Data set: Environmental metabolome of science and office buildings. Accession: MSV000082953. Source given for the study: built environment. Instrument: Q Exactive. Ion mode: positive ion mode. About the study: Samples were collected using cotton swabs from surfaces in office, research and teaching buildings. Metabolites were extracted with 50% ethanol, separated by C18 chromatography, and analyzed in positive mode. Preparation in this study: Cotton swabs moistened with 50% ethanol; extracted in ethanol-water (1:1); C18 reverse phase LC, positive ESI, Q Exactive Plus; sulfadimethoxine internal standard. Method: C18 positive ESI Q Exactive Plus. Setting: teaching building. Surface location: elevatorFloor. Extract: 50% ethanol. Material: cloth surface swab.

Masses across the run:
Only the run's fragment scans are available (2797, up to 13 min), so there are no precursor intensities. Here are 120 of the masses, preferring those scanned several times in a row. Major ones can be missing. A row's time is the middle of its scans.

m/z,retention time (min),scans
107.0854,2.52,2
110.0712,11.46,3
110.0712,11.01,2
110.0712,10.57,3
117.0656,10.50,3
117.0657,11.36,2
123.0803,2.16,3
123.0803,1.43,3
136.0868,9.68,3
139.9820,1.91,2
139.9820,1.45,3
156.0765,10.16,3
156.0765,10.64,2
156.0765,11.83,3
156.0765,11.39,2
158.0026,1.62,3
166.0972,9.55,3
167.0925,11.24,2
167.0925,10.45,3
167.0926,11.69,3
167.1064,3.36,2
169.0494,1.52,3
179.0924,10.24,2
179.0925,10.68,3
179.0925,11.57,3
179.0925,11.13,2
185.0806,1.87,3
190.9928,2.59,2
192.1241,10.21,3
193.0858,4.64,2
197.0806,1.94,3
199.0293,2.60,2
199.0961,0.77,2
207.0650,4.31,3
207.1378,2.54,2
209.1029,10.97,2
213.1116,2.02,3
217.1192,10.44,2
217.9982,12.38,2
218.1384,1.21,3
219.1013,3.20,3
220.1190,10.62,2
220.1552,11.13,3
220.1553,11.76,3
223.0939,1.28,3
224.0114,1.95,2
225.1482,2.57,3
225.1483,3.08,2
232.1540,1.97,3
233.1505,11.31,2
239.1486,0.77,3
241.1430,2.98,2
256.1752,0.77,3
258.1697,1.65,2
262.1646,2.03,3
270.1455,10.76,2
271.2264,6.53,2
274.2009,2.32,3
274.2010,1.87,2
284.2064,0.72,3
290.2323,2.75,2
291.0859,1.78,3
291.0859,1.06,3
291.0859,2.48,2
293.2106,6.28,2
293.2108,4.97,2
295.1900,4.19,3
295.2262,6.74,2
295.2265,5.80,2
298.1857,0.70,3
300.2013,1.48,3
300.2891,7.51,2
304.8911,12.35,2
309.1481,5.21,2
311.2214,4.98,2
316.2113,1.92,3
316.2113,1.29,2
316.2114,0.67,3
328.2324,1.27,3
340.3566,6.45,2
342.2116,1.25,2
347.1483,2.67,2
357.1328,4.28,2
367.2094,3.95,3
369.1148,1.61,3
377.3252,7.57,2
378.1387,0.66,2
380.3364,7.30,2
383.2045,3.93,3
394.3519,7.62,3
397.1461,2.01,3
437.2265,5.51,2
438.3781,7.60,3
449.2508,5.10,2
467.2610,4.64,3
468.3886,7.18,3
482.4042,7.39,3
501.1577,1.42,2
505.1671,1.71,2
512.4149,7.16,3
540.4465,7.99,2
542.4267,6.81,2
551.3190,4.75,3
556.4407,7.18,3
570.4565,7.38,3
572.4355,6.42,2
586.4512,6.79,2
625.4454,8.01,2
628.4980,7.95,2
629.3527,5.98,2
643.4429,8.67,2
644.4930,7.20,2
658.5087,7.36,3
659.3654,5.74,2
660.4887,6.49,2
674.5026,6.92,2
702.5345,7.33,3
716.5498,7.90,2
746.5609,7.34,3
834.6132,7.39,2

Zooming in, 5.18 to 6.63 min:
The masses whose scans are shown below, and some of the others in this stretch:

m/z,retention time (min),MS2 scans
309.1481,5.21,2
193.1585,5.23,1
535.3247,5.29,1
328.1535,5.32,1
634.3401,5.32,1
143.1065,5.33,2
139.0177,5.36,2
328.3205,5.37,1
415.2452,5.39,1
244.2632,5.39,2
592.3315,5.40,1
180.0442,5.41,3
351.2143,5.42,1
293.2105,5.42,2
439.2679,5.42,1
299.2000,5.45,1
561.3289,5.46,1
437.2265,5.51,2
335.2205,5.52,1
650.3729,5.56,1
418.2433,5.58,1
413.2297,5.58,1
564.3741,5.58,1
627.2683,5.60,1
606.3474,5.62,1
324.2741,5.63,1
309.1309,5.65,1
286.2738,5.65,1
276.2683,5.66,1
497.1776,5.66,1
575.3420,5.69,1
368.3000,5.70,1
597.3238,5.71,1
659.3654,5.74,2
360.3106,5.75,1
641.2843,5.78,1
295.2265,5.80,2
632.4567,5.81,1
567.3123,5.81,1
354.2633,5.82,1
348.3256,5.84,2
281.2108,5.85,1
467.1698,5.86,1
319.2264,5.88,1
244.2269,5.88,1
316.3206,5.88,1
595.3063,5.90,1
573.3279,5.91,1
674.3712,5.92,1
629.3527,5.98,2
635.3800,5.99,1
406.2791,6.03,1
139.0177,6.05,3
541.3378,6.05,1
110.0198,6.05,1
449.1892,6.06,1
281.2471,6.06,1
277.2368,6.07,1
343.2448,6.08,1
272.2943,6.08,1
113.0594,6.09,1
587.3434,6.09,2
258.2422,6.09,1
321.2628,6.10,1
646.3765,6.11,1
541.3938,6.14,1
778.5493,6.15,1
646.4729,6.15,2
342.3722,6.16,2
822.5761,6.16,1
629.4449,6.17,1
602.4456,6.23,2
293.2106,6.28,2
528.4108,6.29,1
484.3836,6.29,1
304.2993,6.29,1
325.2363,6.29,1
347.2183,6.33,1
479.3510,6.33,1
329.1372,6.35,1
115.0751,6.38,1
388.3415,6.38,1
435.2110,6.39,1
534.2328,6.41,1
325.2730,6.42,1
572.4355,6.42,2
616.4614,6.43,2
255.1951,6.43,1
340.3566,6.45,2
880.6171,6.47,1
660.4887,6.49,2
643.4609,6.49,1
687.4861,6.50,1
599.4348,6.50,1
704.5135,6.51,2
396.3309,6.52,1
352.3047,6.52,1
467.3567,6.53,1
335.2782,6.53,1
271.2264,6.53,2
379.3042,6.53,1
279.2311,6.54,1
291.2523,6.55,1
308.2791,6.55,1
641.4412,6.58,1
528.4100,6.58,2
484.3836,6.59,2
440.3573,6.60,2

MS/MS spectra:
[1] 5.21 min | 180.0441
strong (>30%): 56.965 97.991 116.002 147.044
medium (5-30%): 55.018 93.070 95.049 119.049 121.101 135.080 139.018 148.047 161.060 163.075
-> By mass alone: 55.018 C3H3O+. No confident formula. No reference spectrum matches.

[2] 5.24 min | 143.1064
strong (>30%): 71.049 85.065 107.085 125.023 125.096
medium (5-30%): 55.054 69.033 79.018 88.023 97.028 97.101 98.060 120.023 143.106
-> The ion is C8H15O2+. (p = 1.00).
Peak formulas, by exact mass: 55.054: C4H7+; 69.033: C4H5O+; 71.049: C4H7O+; 85.065: C5H9O+; 97.101: C7H13+; 107.085: C8H11+; 125.096: C8H13O+; 143.106: C8H15O2+ precursor

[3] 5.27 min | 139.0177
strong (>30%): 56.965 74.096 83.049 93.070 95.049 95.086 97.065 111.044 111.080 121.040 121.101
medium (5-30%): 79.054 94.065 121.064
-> No confident formula. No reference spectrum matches.

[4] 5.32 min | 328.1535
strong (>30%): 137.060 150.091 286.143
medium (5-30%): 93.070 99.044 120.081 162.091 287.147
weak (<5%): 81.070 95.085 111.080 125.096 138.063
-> Ion C19H22NO4+, likely [M+H]+ of C19H21NO4; structure open. (p = 0.95).
Peak formulas, by exact mass: 93.070: C7H9+; 95.085: C7H11+; 99.044: C5H7O2+; 120.081: C8H10N+; 137.060: C8H9O2+; 150.091: C9H12NO+; 162.091: C10H12NO+; 286.143: C17H20NO3+

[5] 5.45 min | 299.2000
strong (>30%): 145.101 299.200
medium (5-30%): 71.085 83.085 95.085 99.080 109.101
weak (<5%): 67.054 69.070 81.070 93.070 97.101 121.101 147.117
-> The ion is C20H27O2+. (p = 1.00).
Peak formulas, by exact mass: 67.054: C5H7+; 69.070: C5H9+; 71.085: C5H11+; 81.070: C6H9+; 83.085: C6H11+; 93.070: C7H9+; 95.085: C7H11+; 97.101: C7H13+; 99.080: C6H11O+; 109.101: C8H13+; 121.101: C9H13+; 145.101: C11H13+; 147.117: C11H15+; 299.200: C20H27O2+ precursor

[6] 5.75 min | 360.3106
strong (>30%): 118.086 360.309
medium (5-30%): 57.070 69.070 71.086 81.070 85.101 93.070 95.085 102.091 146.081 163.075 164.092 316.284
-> The ion is C20H42NO4+. (p = 0.98).
Possible structures for C20H41NO4 [M]+ (probability): 2-[bis(2-hydroxyethyl)-tetradecylazaniumyl]acetate, CCCCCCCCCCCCCC[N+](CCO)(CCO)CC(=O)[O-] 0.12; not listed 0.88
Peak formulas, by exact mass: 57.070: C4H9+; 69.070: C5H9+; 71.086: C5H11+; 81.070: C6H9+; 85.101: C6H13+; 93.070: C7H9+; 95.085: C7H11+; 102.091: C5H12NO+; 118.086: C5H12NO2+; 146.081: C6H12NO3+; 164.092: C6H14NO4+; 316.284: C18H38NO3+; 360.309: C20H42NO4+ precursor

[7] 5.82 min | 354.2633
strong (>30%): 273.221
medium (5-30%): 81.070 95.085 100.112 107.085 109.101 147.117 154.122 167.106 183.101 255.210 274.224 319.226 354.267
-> The ion is C20H36NO4+. (p = 1.00).
Peak formulas, by exact mass: 81.070: C6H9+; 95.085: C7H11+; 107.085: C8H11+; 109.101: C8H13+; 147.117: C11H15+; 154.122: C9H16NO+; 167.106: C10H15O2+; 183.101: C10H15O3+; 255.210: C19H27+; 273.221: C19H29O+; 319.226: C20H31O3+; 354.267: C20H36NO4+ precursor

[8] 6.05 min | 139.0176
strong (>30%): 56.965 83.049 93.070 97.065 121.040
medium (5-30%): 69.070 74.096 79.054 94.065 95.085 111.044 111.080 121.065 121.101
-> No confident formula. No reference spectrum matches.

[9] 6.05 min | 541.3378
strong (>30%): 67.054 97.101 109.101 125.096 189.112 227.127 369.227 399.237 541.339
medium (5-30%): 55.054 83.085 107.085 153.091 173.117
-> Tentative composition C29H49O9+. This scan alone may not settle the call. (p = 0.69).
Peak formulas, by exact mass: 55.054: C4H7+; 67.054: C5H7+; 83.085: C6H11+; 97.101: C7H13+; 107.085: C8H11+; 109.101: C8H13+; 125.096: C8H13O+; 153.091: C9H13O2+; 173.117: C9H17O3+; 189.112: C9H17O4+; 227.127: C12H19O4+; 369.227: C20H33O6+; 399.237: C21H35O7+; 541.339: C29H49O9+ precursor

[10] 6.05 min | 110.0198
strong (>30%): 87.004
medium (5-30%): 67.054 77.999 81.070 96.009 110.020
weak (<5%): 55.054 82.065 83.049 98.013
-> No confident formula. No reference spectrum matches.

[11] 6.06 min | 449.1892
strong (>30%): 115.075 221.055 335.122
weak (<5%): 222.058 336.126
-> Tentative composition C18H35NaO9P+. (p = 0.80).
Possible structures for C18H35O9P [M+Na]+ (probability): CCCCOCCOP(=O)(OCCOC(=O)CCC)OCCOC(=O)CCC (in silico) 0.13; CCCCOCCOP(=O)(OCCOC(=O)C(C)C)OCCOC(=O)C(C)C (in silico) 0.06; not listed 0.81
Peak formulas, by exact mass: 115.075: C6H11O2+; 221.055: C6H15NaO5P+; 335.122: C12H25NaO7P+

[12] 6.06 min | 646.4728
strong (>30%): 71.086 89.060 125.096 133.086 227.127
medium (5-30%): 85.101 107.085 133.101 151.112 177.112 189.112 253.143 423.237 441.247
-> Tentatively CCCCCCCCCOCCOCCOCCOCCOCCOCCOCCOCCOCCOCCOCCO or a related isomer (C31H64O12, [M+NH4]+). This scan alone may not settle the call. (p = 0.51).
Possible structures for C31H64O12 [M+NH4]+ (probability): CCCCCCCCCOCCOCCOCCOCCOCCOCCOCCOCCOCCOCCOCCO 0.36; not listed 0.64
Peak formulas, by exact mass: 71.086: C5H11+; 85.101: C6H13+; 89.060: C4H9O2+; 107.085: C8H11+; 125.096: C8H13O+; 133.086: C6H13O3+; 133.101: C10H13+; 151.112: C10H15O+; 177.112: C8H17O4+; 189.112: C9H17O4+; 227.127: C12H19O4+; 253.143: C14H21O4+

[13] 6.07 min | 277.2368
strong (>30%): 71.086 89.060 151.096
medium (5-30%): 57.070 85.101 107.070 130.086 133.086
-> [M+H]+ of C15H32O4; best candidate, uncertain: 2-[2-(2-nonoxyethoxy)ethoxy]ethanol, CCCCCCCCCOCCOCCOCCO. (p = 0.64).
Possible structures for C15H32O4 [M+H]+ (probability): 2-[2-(2-nonoxyethoxy)ethoxy]ethanol, CCCCCCCCCOCCOCCOCCO 0.64; not listed 0.36
Peak formulas, by exact mass: 57.070: C4H9+; 71.086: C5H11+; 85.101: C6H13+; 107.070: C4H11O3+; 151.096: C6H15O4+

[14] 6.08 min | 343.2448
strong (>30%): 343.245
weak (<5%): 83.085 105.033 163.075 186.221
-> The ion is C17H36NaO5+. Another ion of the same compound would help confirm this.

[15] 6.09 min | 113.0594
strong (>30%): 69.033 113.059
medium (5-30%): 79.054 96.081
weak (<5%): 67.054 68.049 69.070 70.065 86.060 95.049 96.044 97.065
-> [M+H-H2O]+ of C6H10O3; best candidate, uncertain: (Hydroxyethyl)methacrylate, C=C(C)C(=O)OCCO. (p = 0.67).
Possible structures for C6H10O3 [M+H-H2O]+ (probability): (Hydroxyethyl)methacrylate, C=C(C)C(=O)OCCO 0.67; not listed 0.33
Peak formulas, by exact mass: 67.054: C5H7+; 69.033: C4H5O+; 69.070: C5H9+; 113.059: C6H9O2+ precursor

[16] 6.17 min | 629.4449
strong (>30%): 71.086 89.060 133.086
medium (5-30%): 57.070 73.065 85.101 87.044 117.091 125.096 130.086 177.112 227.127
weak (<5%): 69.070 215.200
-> Comes out with scan 12, and together they fit one molecule, C31H64O12, as [M+NH4]+ there and [M+H]+ here. Tentatively CCCCCCCCCOCCOCCOCCOCCOCCOCCOCCOCCOCCOCCOCCO or a related isomer (C31H64O12, [M+H]+). (p = 0.52).
Possible structures for C31H64O12 [M+H]+ (probability): CCCCCCCCCOCCOCCOCCOCCOCCOCCOCCOCCOCCOCCOCCO 0.38; not listed 0.62
Peak formulas, by exact mass: 57.070: C4H9+; 69.070: C5H9+; 71.086: C5H11+; 73.065: C4H9O+; 85.101: C6H13+; 87.044: C4H7O2+; 89.060: C4H9O2+; 117.091: C6H13O2+; 125.096: C8H13O+; 133.086: C6H13O3+; 177.112: C8H17O4+; 215.200: C13H27O2+; 227.127: C12H19O4+

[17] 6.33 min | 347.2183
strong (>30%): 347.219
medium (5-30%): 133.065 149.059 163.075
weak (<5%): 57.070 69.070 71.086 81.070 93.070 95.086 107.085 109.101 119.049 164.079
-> Ion C19H32NaO4+, likely [M+Na]+ of C19H32O4; structure open. (p = 0.92).
Peak formulas, by exact mass: 57.070: C4H9+; 69.070: C5H9+; 71.086: C5H11+; 81.070: C6H9+; 93.070: C7H9+; 95.086: C7H11+; 107.085: C8H11+; 109.101: C8H13+; 119.049: C8H7O+; 133.065: C9H9O+; 149.059: C9H9O2+; 163.075: C10H11O2+; 347.219: C19H32NaO4+ precursor

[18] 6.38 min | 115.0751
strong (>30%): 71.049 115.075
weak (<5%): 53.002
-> Ion C6H11O2+, likely [M+H]+ of C6H10O2; structure open. (p = 0.99).
Possible structures for C6H10O2 [M+H]+ (probability): 2,3-hexanedione, CCCC(=O)C(C)=O 0.08; 1,2-bis(ethenoxy)ethane, C=COCCOC=C 0.04; 2,4,5-trimethyl-1,3-dioxole, CC1=C(C)OC(C)O1 0.04; ethenyl butanoate, C=COC(=O)CCC 0.03; 2-ethenyl-2-methyl-1,3-dioxolane, C=CC1(C)OCCO1 0.03; not listed 0.78
Peak formulas, by exact mass: 71.049: C4H7O+; 115.075: C6H11O2+ precursor

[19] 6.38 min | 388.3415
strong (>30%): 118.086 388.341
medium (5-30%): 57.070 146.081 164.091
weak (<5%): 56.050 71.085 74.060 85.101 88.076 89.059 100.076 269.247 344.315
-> The ion is C22H46NO4+. (p = 0.99). Likely class: Carboxylic acids and derivatives.
Possible structures for C22H45NO4 [M]+ (probability): carboxymethyl-hexadecyl-bis(2-hydroxyethyl)azanium, CCCCCCCCCCCCCCCC[N+](CCO)(CCO)CC(=O)[O-] 0.34; not listed 0.66
Peak formulas, by exact mass: 57.070: C4H9+; 71.085: C5H11+; 74.060: C3H8NO+; 85.101: C6H13+; 100.076: C5H10NO+; 118.086: C5H12NO2+; 146.081: C6H12NO3+; 164.091: C6H14NO4+; 269.247: C17H33O2+; 344.315: C20H42NO3+; 388.341: C22H46NO4+ precursor

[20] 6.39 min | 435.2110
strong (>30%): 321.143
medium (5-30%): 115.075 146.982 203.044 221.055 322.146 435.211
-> Ion C18H37NaO8P+, likely [M+Na]+ of C18H37O8P; structure open. (p = 0.98).
Possible structures for C18H37O8P [M+Na]+ (probability): bis(2-butoxyethyl) 2-(4-oxobutoxy)ethyl phosphate, CCCCOCCOP(=O)(OCCOCCCC)OCCOCCCC=O 0.11; CCCCOCCOP(=O)(OCCOCCCC)OCCOC(=O)CCC (in silico) 0.08; CCCCOCCOP(=O)(OCCOCCCC)OCCOC(=O)C(C)C (in silico) 0.03; not listed 0.78
Peak formulas, by exact mass: 115.075: C6H11O2+; 146.982: C2H5NaO4P+; 203.044: C6H13NaO4P+; 221.055: C6H15NaO5P+; 321.143: C12H27NaO6P+; 435.211: C18H37NaO8P+ precursor

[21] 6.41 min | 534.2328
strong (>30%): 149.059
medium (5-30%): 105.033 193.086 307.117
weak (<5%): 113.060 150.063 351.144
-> Ion C27H36NO10+, likely [M+NH4]+ of C27H32O10; structure open. (p = 0.98).
Possible structures for C27H32O10 [M+NH4]+ (probability): O=C(CCCC(=O)OCCOCCOC(=O)c1ccccc1)OCCOCCOC(=O)c1ccccc1 (in silico) 0.20; not listed 0.80
Peak formulas, by exact mass: 105.033: C7H5O+; 113.060: C6H9O2+; 149.059: C9H9O2+; 193.086: C11H13O3+; 307.117: C16H19O6+

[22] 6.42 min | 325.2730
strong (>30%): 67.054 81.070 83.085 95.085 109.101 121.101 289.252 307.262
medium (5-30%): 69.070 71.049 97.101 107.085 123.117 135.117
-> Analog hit: FA 16:1 | [M+H-H2O]+ | delta +88.0524 | +C4H8O2. That gives C20H37O3+. The formula is firmer than the structure.
Peak formulas, by exact mass: 67.054: C5H7+; 69.070: C5H9+; 71.049: C4H7O+; 81.070: C6H9+; 83.085: C6H11+; 95.085: C7H11+; 97.101: C7H13+; 107.085: C8H11+; 109.101: C8H13+; 121.101: C9H13+; 123.117: C9H15+; 135.117: C10H15+; 307.262: C20H35O2+

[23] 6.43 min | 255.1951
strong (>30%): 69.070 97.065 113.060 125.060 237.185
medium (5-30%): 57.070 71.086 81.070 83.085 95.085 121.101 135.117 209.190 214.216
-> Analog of FA 14:1; mass difference +27.9949, +CO. So [M+H]+ of C15H26O3. The link is tentative.
Peak formulas, by exact mass: 57.070: C4H9+; 69.070: C5H9+; 71.086: C5H11+; 81.070: C6H9+; 83.085: C6H11+; 95.085: C7H11+; 97.065: C6H9O+; 113.060: C6H9O2+; 121.101: C9H13+; 125.060: C7H9O2+; 135.117: C10H15+; 209.190: C14H25O+; 237.185: C15H25O2+

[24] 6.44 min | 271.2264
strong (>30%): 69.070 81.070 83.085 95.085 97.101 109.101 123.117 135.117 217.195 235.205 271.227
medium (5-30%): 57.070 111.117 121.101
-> Ion C16H31O3+, likely [M+H]+ of C16H30O3; structure open. (p = 0.91).
Peak formulas, by exact mass: 57.070: C4H9+; 69.070: C5H9+; 81.070: C6H9+; 83.085: C6H11+; 95.085: C7H11+; 97.101: C7H13+; 109.101: C8H13+; 111.117: C8H15+; 121.101: C9H13+; 123.117: C9H15+; 135.117: C10H15+; 217.195: C16H25+; 235.205: C16H27O+; 271.227: C16H31O3+ precursor

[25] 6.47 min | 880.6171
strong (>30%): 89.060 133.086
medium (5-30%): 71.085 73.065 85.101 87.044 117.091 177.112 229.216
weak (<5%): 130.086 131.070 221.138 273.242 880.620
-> Ion C42H90NO17+, likely [M+NH4]+ of C42H86O17; structure open. (p = 0.94).
Peak formulas, by exact mass: 71.085: C5H11+; 73.065: C4H9O+; 85.101: C6H13+; 87.044: C4H7O2+; 89.060: C4H9O2+; 117.091: C6H13O2+; 131.070: C6H11O3+; 133.086: C6H13O3+; 177.112: C8H17O4+; 229.216: C14H29O2+; 273.242: C16H33O3+; 880.620: C42H90NO17+ precursor

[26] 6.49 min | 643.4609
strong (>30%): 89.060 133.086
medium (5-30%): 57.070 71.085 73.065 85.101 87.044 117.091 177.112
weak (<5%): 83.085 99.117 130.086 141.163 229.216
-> The ion is C32H67O12+. (p = 0.98).
Peak formulas, by exact mass: 57.070: C4H9+; 71.085: C5H11+; 73.065: C4H9O+; 85.101: C6H13+; 87.044: C4H7O2+; 89.060: C4H9O2+; 117.091: C6H13O2+; 133.086: C6H13O3+; 177.112: C8H17O4+

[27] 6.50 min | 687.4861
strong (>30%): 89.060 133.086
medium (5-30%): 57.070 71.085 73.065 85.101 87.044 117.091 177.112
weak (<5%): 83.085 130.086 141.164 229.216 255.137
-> The ion is C34H71O13+. (p = 0.96). Likely class: Organooxygen compounds.
Peak formulas, by exact mass: 57.070: C4H9+; 71.085: C5H11+; 73.065: C4H9O+; 85.101: C6H13+; 87.044: C4H7O2+; 89.060: C4H9O2+; 117.091: C6H13O2+; 133.086: C6H13O3+; 177.112: C8H17O4+; 229.216: C14H29O2+; 255.137: C17H19O2+

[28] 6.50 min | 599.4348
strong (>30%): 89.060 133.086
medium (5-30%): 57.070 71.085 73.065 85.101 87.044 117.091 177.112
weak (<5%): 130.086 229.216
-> Tentatively CCCCCCCCCCOCCOCCOCCOCCOCCOCCOCCOCCOCCOCCO or a related isomer (C30H62O11, [M+H]+). (p = 0.61).
Peak formulas, by exact mass: 57.070: C4H9+; 71.085: C5H11+; 73.065: C4H9O+; 85.101: C6H13+; 87.044: C4H7O2+; 89.060: C4H9O2+; 117.091: C6H13O2+; 133.086: C6H13O3+; 177.112: C8H17O4+

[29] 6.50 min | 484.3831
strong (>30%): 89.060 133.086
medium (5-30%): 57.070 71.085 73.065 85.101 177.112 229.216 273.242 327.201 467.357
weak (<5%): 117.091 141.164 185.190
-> Tentatively CCCCCCCCCCOCCOCCOCCOCCOCCOCCOCCO or a related isomer (C24H50O8, [M+NH4]+). (p = 0.68).
Peak formulas, by exact mass: 57.070: C4H9+; 71.085: C5H11+; 73.065: C4H9O+; 85.101: C6H13+; 89.060: C4H9O2+; 117.091: C6H13O2+; 133.086: C6H13O3+; 141.164: C10H21+; 177.112: C8H17O4+; 185.190: C12H25O+; 229.216: C14H29O2+; 327.201: C14H31O8+; 467.357: C24H51O8+

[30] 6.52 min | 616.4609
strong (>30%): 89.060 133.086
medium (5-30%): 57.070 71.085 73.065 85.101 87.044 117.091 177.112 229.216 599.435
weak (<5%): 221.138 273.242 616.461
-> Elutes with scan 28, and the two masses fit one molecule, C30H62O11, as [M+H]+ there and [M+NH4]+ here. That would make the ion C30H66NO11+.
Peak formulas, by exact mass: 57.070: C4H9+; 71.085: C5H11+; 73.065: C4H9O+; 85.101: C6H13+; 87.044: C4H7O2+; 89.060: C4H9O2+; 117.091: C6H13O2+; 133.086: C6H13O3+; 177.112: C8H17O4+; 221.138: C10H21O5+; 229.216: C14H29O2+; 273.242: C16H33O3+; 599.435: C30H63O11+; 616.461: C30H66NO11+ precursor

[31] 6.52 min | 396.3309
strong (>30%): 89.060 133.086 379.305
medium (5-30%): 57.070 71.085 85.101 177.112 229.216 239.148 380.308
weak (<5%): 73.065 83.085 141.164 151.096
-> Tentatively 2-[2-[2-[2-(2-decoxyethoxy)ethoxy]ethoxy]ethoxy]ethanol, CCCCCCCCCCOCCOCCOCCOCCOCCO or a related isomer (C20H42O6, [M+NH4]+). (p = 0.53).
Peak formulas, by exact mass: 57.070: C4H9+; 71.085: C5H11+; 73.065: C4H9O+; 85.101: C6H13+; 89.060: C4H9O2+; 133.086: C6H13O3+; 177.112: C8H17O4+; 239.148: C10H23O6+; 379.305: C20H43O6+

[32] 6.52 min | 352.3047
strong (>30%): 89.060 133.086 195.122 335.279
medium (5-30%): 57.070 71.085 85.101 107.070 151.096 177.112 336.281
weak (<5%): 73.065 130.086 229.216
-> Ion C18H42NO5+, likely [M+NH4]+ of C18H38O5; structure open. (p = 0.97).
Possible structures for C18H38O5 [M+NH4]+ (probability): 2-[2-[2-(2-decoxyethoxy)ethoxy]ethoxy]ethanol, CCCCCCCCCCOCCOCCOCCOCCO 0.37; 2-[2-[2-[2-(8-methylnonoxy)ethoxy]ethoxy]ethoxy]ethanol, CC(C)CCCCCCCOCCOCCOCCOCCO 0.05; not listed 0.58
Peak formulas, by exact mass: 57.070: C4H9+; 71.085: C5H11+; 85.101: C6H13+; 107.070: C4H11O3+; 151.096: C6H15O4+; 195.122: C8H19O5+; 335.279: C18H39O5+

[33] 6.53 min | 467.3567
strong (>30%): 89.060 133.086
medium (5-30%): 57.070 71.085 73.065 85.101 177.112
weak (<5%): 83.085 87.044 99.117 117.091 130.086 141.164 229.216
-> Comes out with scan 29, and the two masses fit one molecule, C24H50O8, as [M+NH4]+ there and [M+H]+ here. The ion is then C24H51O8+.
Peak formulas, by exact mass: 57.070: C4H9+; 71.085: C5H11+; 73.065: C4H9O+; 85.101: C6H13+; 89.060: C4H9O2+; 133.086: C6H13O3+; 177.112: C8H17O4+

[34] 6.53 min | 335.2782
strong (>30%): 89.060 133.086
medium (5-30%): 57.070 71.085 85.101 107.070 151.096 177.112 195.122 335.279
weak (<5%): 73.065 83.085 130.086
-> Appears at about the same time as scan 32, and the two masses fit one molecule, C18H38O5, as [M+NH4]+ there and [M+H]+ here. Tentatively 2-[2-[2-(2-decoxyethoxy)ethoxy]ethoxy]ethanol, CCCCCCCCCCOCCOCCOCCOCCO or a related isomer (C18H38O5, [M+H]+). (p = 0.70).
Peak formulas, by exact mass: 57.070: C4H9+; 71.085: C5H11+; 85.101: C6H13+; 107.070: C4H11O3+; 151.096: C6H15O4+; 195.122: C8H19O5+; 335.279: C18H39O5+ precursor

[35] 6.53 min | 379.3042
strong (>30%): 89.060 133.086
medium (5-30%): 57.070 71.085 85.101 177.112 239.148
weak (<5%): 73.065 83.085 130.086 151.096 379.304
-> Appears at about the same time as scan 31, and the two masses fit one molecule, C20H42O6, as [M+NH4]+ there and [M+H]+ here. So this ion is probably C20H43O6+.
Peak formulas, by exact mass: 57.070: C4H9+; 71.085: C5H11+; 73.065: C4H9O+; 85.101: C6H13+; 89.060: C4H9O2+; 133.086: C6H13O3+; 177.112: C8H17O4+; 239.148: C10H23O6+; 379.304: C20H43O6+ precursor

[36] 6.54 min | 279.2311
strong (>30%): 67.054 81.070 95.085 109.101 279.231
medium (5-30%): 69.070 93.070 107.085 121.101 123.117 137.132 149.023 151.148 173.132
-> The ion is C18H31O2+. (p = 1.00).
Peak formulas, by exact mass: 67.054: C5H7+; 69.070: C5H9+; 81.070: C6H9+; 93.070: C7H9+; 95.085: C7H11+; 107.085: C8H11+; 109.101: C8H13+; 121.101: C9H13+; 123.117: C9H15+; 137.132: C10H17+; 151.148: C11H19+; 279.231: C18H31O2+ precursor

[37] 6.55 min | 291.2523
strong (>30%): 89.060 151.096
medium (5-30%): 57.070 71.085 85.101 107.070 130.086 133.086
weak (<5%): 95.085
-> [M+H]+ of C16H34O4; probably 2-[2-(2-decoxyethoxy)ethoxy]ethanol, CCCCCCCCCCOCCOCCOCCO or a near isomer. (p = 0.71).
Peak formulas, by exact mass: 57.070: C4H9+; 71.085: C5H11+; 85.101: C6H13+; 107.070: C4H11O3+; 151.096: C6H15O4+

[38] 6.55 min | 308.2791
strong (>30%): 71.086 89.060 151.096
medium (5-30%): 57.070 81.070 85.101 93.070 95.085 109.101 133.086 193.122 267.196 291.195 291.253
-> Appears at about the same time as scan 37, and together they fit one molecule, C16H34O4, as [M+H]+ there and [M+NH4]+ here. That would make the ion C16H38NO4+.
Possible structures for C16H34O4 [M+NH4]+ (probability): 2-[2-(2-decoxyethoxy)ethoxy]ethanol, CCCCCCCCCCOCCOCCOCCO 0.55; 2-[2-[2-(8-methylnonoxy)ethoxy]ethoxy]ethanol, CC(C)CCCCCCCOCCOCCOCCO 0.11; not listed 0.34
Peak formulas, by exact mass: 57.070: C4H9+; 71.086: C5H11+; 81.070: C6H9+; 85.101: C6H13+; 93.070: C7H9+; 95.085: C7H11+; 109.101: C8H13+; 151.096: C6H15O4+; 291.253: C16H35O4+

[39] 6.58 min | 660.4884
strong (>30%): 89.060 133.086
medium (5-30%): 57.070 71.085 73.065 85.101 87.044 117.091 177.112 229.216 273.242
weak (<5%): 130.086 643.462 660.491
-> Tentatively CCCCCCCCCCOCCOCCOCCOCCOCCOCCOCCOCCOCCOCCOCCO or a related isomer (C32H66O12, [M+NH4]+). (p = 0.60).
Peak formulas, by exact mass: 57.070: C4H9+; 71.085: C5H11+; 73.065: C4H9O+; 85.101: C6H13+; 87.044: C4H7O2+; 89.060: C4H9O2+; 117.091: C6H13O2+; 133.086: C6H13O3+; 177.112: C8H17O4+; 229.216: C14H29O2+; 273.242: C16H33O3+; 643.462: C32H67O12+; 660.491: C32H70NO12+ precursor

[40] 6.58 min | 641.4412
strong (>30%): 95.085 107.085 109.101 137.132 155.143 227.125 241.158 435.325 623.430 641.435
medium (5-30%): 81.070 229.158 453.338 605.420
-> Tentative composition C39H61O7+. Another ion of the same compound would help confirm this. (p = 0.70).
Peak formulas, by exact mass: 81.070: C6H9+; 95.085: C7H11+; 107.085: C8H11+; 109.101: C8H13+; 137.132: C10H17+; 155.143: C10H19O+; 229.158: C16H21O+; 241.158: C17H21O+; 435.325: C30H43O2+; 605.420: C39H57O5+; 623.430: C39H59O6+; 641.435: C39H61O7+ precursor

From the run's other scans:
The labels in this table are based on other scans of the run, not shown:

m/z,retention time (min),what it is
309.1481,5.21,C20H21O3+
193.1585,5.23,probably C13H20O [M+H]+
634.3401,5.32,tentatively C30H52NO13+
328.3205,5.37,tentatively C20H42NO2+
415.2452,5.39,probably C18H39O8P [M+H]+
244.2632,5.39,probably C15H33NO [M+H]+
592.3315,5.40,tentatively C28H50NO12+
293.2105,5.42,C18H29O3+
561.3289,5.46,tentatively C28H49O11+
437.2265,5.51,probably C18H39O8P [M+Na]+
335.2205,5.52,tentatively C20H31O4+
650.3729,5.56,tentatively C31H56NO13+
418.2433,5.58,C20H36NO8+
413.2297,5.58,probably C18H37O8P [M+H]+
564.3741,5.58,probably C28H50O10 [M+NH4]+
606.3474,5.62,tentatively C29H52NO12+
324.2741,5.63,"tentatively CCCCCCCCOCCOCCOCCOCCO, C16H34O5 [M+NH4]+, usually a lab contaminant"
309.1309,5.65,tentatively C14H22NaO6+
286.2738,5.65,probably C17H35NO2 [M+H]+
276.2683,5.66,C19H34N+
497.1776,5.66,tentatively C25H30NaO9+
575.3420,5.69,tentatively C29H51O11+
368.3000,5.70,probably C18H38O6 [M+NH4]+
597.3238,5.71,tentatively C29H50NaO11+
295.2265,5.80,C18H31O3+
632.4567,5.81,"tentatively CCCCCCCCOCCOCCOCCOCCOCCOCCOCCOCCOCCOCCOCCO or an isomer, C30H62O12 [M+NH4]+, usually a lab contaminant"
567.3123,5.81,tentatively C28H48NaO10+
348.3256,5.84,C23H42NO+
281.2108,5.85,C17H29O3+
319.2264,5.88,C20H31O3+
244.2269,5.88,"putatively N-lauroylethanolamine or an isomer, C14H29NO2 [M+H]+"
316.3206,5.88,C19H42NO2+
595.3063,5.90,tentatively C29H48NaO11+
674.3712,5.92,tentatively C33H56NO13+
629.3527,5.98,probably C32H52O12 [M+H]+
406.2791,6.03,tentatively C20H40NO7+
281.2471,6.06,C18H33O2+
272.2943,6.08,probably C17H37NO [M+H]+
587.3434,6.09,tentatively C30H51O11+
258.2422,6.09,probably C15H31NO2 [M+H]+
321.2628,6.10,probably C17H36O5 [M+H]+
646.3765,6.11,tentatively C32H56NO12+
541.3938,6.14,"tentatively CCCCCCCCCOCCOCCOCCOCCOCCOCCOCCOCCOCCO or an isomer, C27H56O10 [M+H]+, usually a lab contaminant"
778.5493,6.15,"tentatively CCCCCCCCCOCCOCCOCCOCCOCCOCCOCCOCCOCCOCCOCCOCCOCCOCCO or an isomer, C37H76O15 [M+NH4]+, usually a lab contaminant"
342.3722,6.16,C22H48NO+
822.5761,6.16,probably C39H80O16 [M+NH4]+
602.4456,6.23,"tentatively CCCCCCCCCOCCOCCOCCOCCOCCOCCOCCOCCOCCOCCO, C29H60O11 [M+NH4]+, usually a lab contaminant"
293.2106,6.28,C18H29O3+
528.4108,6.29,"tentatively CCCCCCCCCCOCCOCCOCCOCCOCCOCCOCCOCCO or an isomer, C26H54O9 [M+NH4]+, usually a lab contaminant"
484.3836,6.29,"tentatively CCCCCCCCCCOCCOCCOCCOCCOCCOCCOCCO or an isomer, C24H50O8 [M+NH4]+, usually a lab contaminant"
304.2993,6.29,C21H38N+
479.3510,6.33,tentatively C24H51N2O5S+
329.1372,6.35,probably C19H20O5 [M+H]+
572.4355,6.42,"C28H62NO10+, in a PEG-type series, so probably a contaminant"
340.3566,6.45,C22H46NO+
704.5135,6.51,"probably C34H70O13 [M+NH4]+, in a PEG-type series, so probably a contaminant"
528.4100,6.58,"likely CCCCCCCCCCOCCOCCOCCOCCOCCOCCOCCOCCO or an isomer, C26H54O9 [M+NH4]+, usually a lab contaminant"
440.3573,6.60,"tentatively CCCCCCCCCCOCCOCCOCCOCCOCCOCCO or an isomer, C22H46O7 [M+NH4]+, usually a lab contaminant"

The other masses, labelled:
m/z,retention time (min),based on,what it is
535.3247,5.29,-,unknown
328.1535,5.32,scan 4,probably C19H21NO4 [M+H]+
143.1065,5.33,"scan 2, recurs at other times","C8H15O2+ (perhaps background, or a peak's tail)"
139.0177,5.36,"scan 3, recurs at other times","unknown (perhaps background, or a peak's tail)"
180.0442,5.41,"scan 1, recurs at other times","unknown (perhaps background, or a peak's tail)"
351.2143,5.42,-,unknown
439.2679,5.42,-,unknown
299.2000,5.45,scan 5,C20H27O2+
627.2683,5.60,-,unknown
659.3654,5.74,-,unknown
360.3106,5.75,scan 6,C20H42NO4+
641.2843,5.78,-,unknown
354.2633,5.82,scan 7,C20H36NO4+
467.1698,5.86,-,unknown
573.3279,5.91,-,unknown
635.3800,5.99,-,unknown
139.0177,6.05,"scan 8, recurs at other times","unknown (perhaps background, or a peak's tail)"
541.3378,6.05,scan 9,tentatively C29H49O9+
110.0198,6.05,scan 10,unknown
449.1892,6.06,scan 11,tentatively C18H35NaO9P+
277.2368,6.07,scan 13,"tentatively 2-[2-(2-nonoxyethoxy)ethoxy]ethanol, C15H32O4 [M+H]+, usually a lab contaminant"
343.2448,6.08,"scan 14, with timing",probably [M+Na]+ of the molecule that gives 321.2628 (C17H36O5)
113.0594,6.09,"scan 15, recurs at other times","tentatively (Hydroxyethyl)methacrylate, C6H10O3 [M+H-H2O]+, usually a lab contaminant (perhaps background, or a peak's tail)"
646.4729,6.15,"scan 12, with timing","probably [M+NH4]+ of the molecule that gives 629.4449 (tentatively CCCCCCCCCOCCOCCOCCOCCOCCOCCOCCOCCOCCOCCOCCO or an isomer), usually a lab contaminant"
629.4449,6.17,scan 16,"tentatively CCCCCCCCCOCCOCCOCCOCCOCCOCCOCCOCCOCCOCCOCCO or an isomer, C31H64O12 [M+H]+, usually a lab contaminant"
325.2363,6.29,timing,probably [M+H]+ of the molecule that gives 347.2183 (C19H32O4)
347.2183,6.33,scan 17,probably C19H32O4 [M+Na]+
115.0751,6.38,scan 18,probably C6H10O2 [M+H]+
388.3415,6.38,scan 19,C22H46NO4+
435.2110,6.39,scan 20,probably C18H37O8P [M+Na]+
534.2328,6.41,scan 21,probably C27H32O10 [M+NH4]+
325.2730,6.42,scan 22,C20H37O3+
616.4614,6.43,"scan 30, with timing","probably [M+NH4]+ of the molecule that gives 599.4348 (tentatively CCCCCCCCCCOCCOCCOCCOCCOCCOCCOCCOCCOCCOCCO or an isomer), usually a lab contaminant"
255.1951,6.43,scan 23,probably C15H26O3 [M+H]+
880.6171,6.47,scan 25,probably C42H86O17 [M+NH4]+
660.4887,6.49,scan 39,"tentatively CCCCCCCCCCOCCOCCOCCOCCOCCOCCOCCOCCOCCOCCOCCO or an isomer, C32H66O12 [M+NH4]+, usually a lab contaminant"
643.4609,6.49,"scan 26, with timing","probably [M+H]+ of the molecule that gives 660.4887 (tentatively CCCCCCCCCCOCCOCCOCCOCCOCCOCCOCCOCCOCCOCCOCCO or an isomer), usually a lab contaminant"
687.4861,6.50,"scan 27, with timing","probably [M+H]+ of the molecule that gives 704.5135 (C34H70O13), in a PEG-type series, so probably a contaminant"
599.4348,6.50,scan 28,"tentatively CCCCCCCCCCOCCOCCOCCOCCOCCOCCOCCOCCOCCOCCO or an isomer, C30H62O11 [M+H]+, usually a lab contaminant"
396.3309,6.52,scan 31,"tentatively 2-[2-[2-[2-(2-decoxyethoxy)ethoxy]ethoxy]ethoxy]ethanol or an isomer, C20H42O6 [M+NH4]+, usually a lab contaminant"
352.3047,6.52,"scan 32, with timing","probably [M+NH4]+ of the molecule that gives 335.2782 (C18H38O5), usually a lab contaminant"
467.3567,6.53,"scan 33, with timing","probably [M+H]+ of the molecule that gives 484.3836 (tentatively CCCCCCCCCCOCCOCCOCCOCCOCCOCCOCCO or an isomer), usually a lab contaminant"
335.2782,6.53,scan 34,"tentatively 2-[2-[2-(2-decoxyethoxy)ethoxy]ethoxy]ethanol or an isomer, C18H38O5 [M+H]+, usually a lab contaminant"
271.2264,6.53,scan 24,probably C16H30O3 [M+H]+
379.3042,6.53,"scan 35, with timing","probably [M+H]+ of the molecule that gives 396.3309 (C20H42O6), usually a lab contaminant"
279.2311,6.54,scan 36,C18H31O2+
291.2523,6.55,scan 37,"likely 2-[2-(2-decoxyethoxy)ethoxy]ethanol or an isomer, C16H34O4 [M+H]+, usually a lab contaminant"
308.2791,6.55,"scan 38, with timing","probably [M+NH4]+ of the molecule that gives 291.2523 (likely 2-[2-(2-decoxyethoxy)ethoxy]ethanol or an isomer), usually a lab contaminant"
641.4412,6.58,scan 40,tentatively C39H61O7+
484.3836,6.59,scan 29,"tentatively CCCCCCCCCCOCCOCCOCCOCCOCCOCCOCCO or an isomer, C24H50O8 [M+NH4]+, usually a lab contaminant"

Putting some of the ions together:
- At 6.10 min, 2 masses probably come from one molecule, C17H36O5: 321.2628 [M+H]+ and 343.2448 [M+Na]+.
- At 6.17 min, 2 masses probably come from one molecule, tentatively CCCCCCCCCOCCOCCOCCOCCOCCOCCOCCOCCOCCOCCOCCO or an isomer (C31H64O12), usually a lab contaminant: 629.4449 [M+H]+ and 646.4729 [M+NH4]+.
- At 6.33 min, 2 masses probably come from one molecule, C19H32O4: 347.2183 [M+Na]+ and 325.2363 [M+H]+.
- At 6.49 min, 2 masses probably come from one molecule, tentatively CCCCCCCCCCOCCOCCOCCOCCOCCOCCOCCOCCOCCOCCOCCO or an isomer (C32H66O12), usually a lab contaminant: 660.4887 [M+NH4]+ and 643.4609 [M+H]+.
- At 6.50 min, 2 masses probably come from one molecule, tentatively CCCCCCCCCCOCCOCCOCCOCCOCCOCCOCCOCCOCCOCCO or an isomer (C30H62O11), usually a lab contaminant: 599.4348 [M+H]+ and 616.4614 [M+NH4]+.
- At 6.51 min, 2 masses probably come from one molecule, C34H70O13, in a PEG-type series, so probably a contaminant: 704.5135 [M+NH4]+ and 687.4861 [M+H]+.
- At 6.52 min, 2 masses probably come from one molecule, tentatively 2-[2-[2-[2-(2-decoxyethoxy)ethoxy]ethoxy]ethoxy]ethanol or an isomer (C20H42O6), usually a lab contaminant: 396.3309 [M+NH4]+ and 379.3042 [M+H]+.
- At 6.53 min, 2 masses probably come from one molecule, tentatively 2-[2-[2-(2-decoxyethoxy)ethoxy]ethoxy]ethanol or an isomer (C18H38O5), usually a lab contaminant: 335.2782 [M+H]+ and 352.3047 [M+NH4]+.
- At 6.55 min, 2 masses probably come from one molecule, likely 2-[2-(2-decoxyethoxy)ethoxy]ethanol or an isomer (C16H34O4), usually a lab contaminant: 291.2523 [M+H]+ and 308.2791 [M+NH4]+.
- At 6.59 min, 2 masses probably come from one molecule, tentatively CCCCCCCCCCOCCOCCOCCOCCOCCOCCOCCO or an isomer (C24H50O8), usually a lab contaminant: 484.3836 [M+NH4]+ and 467.3567 [M+H]+.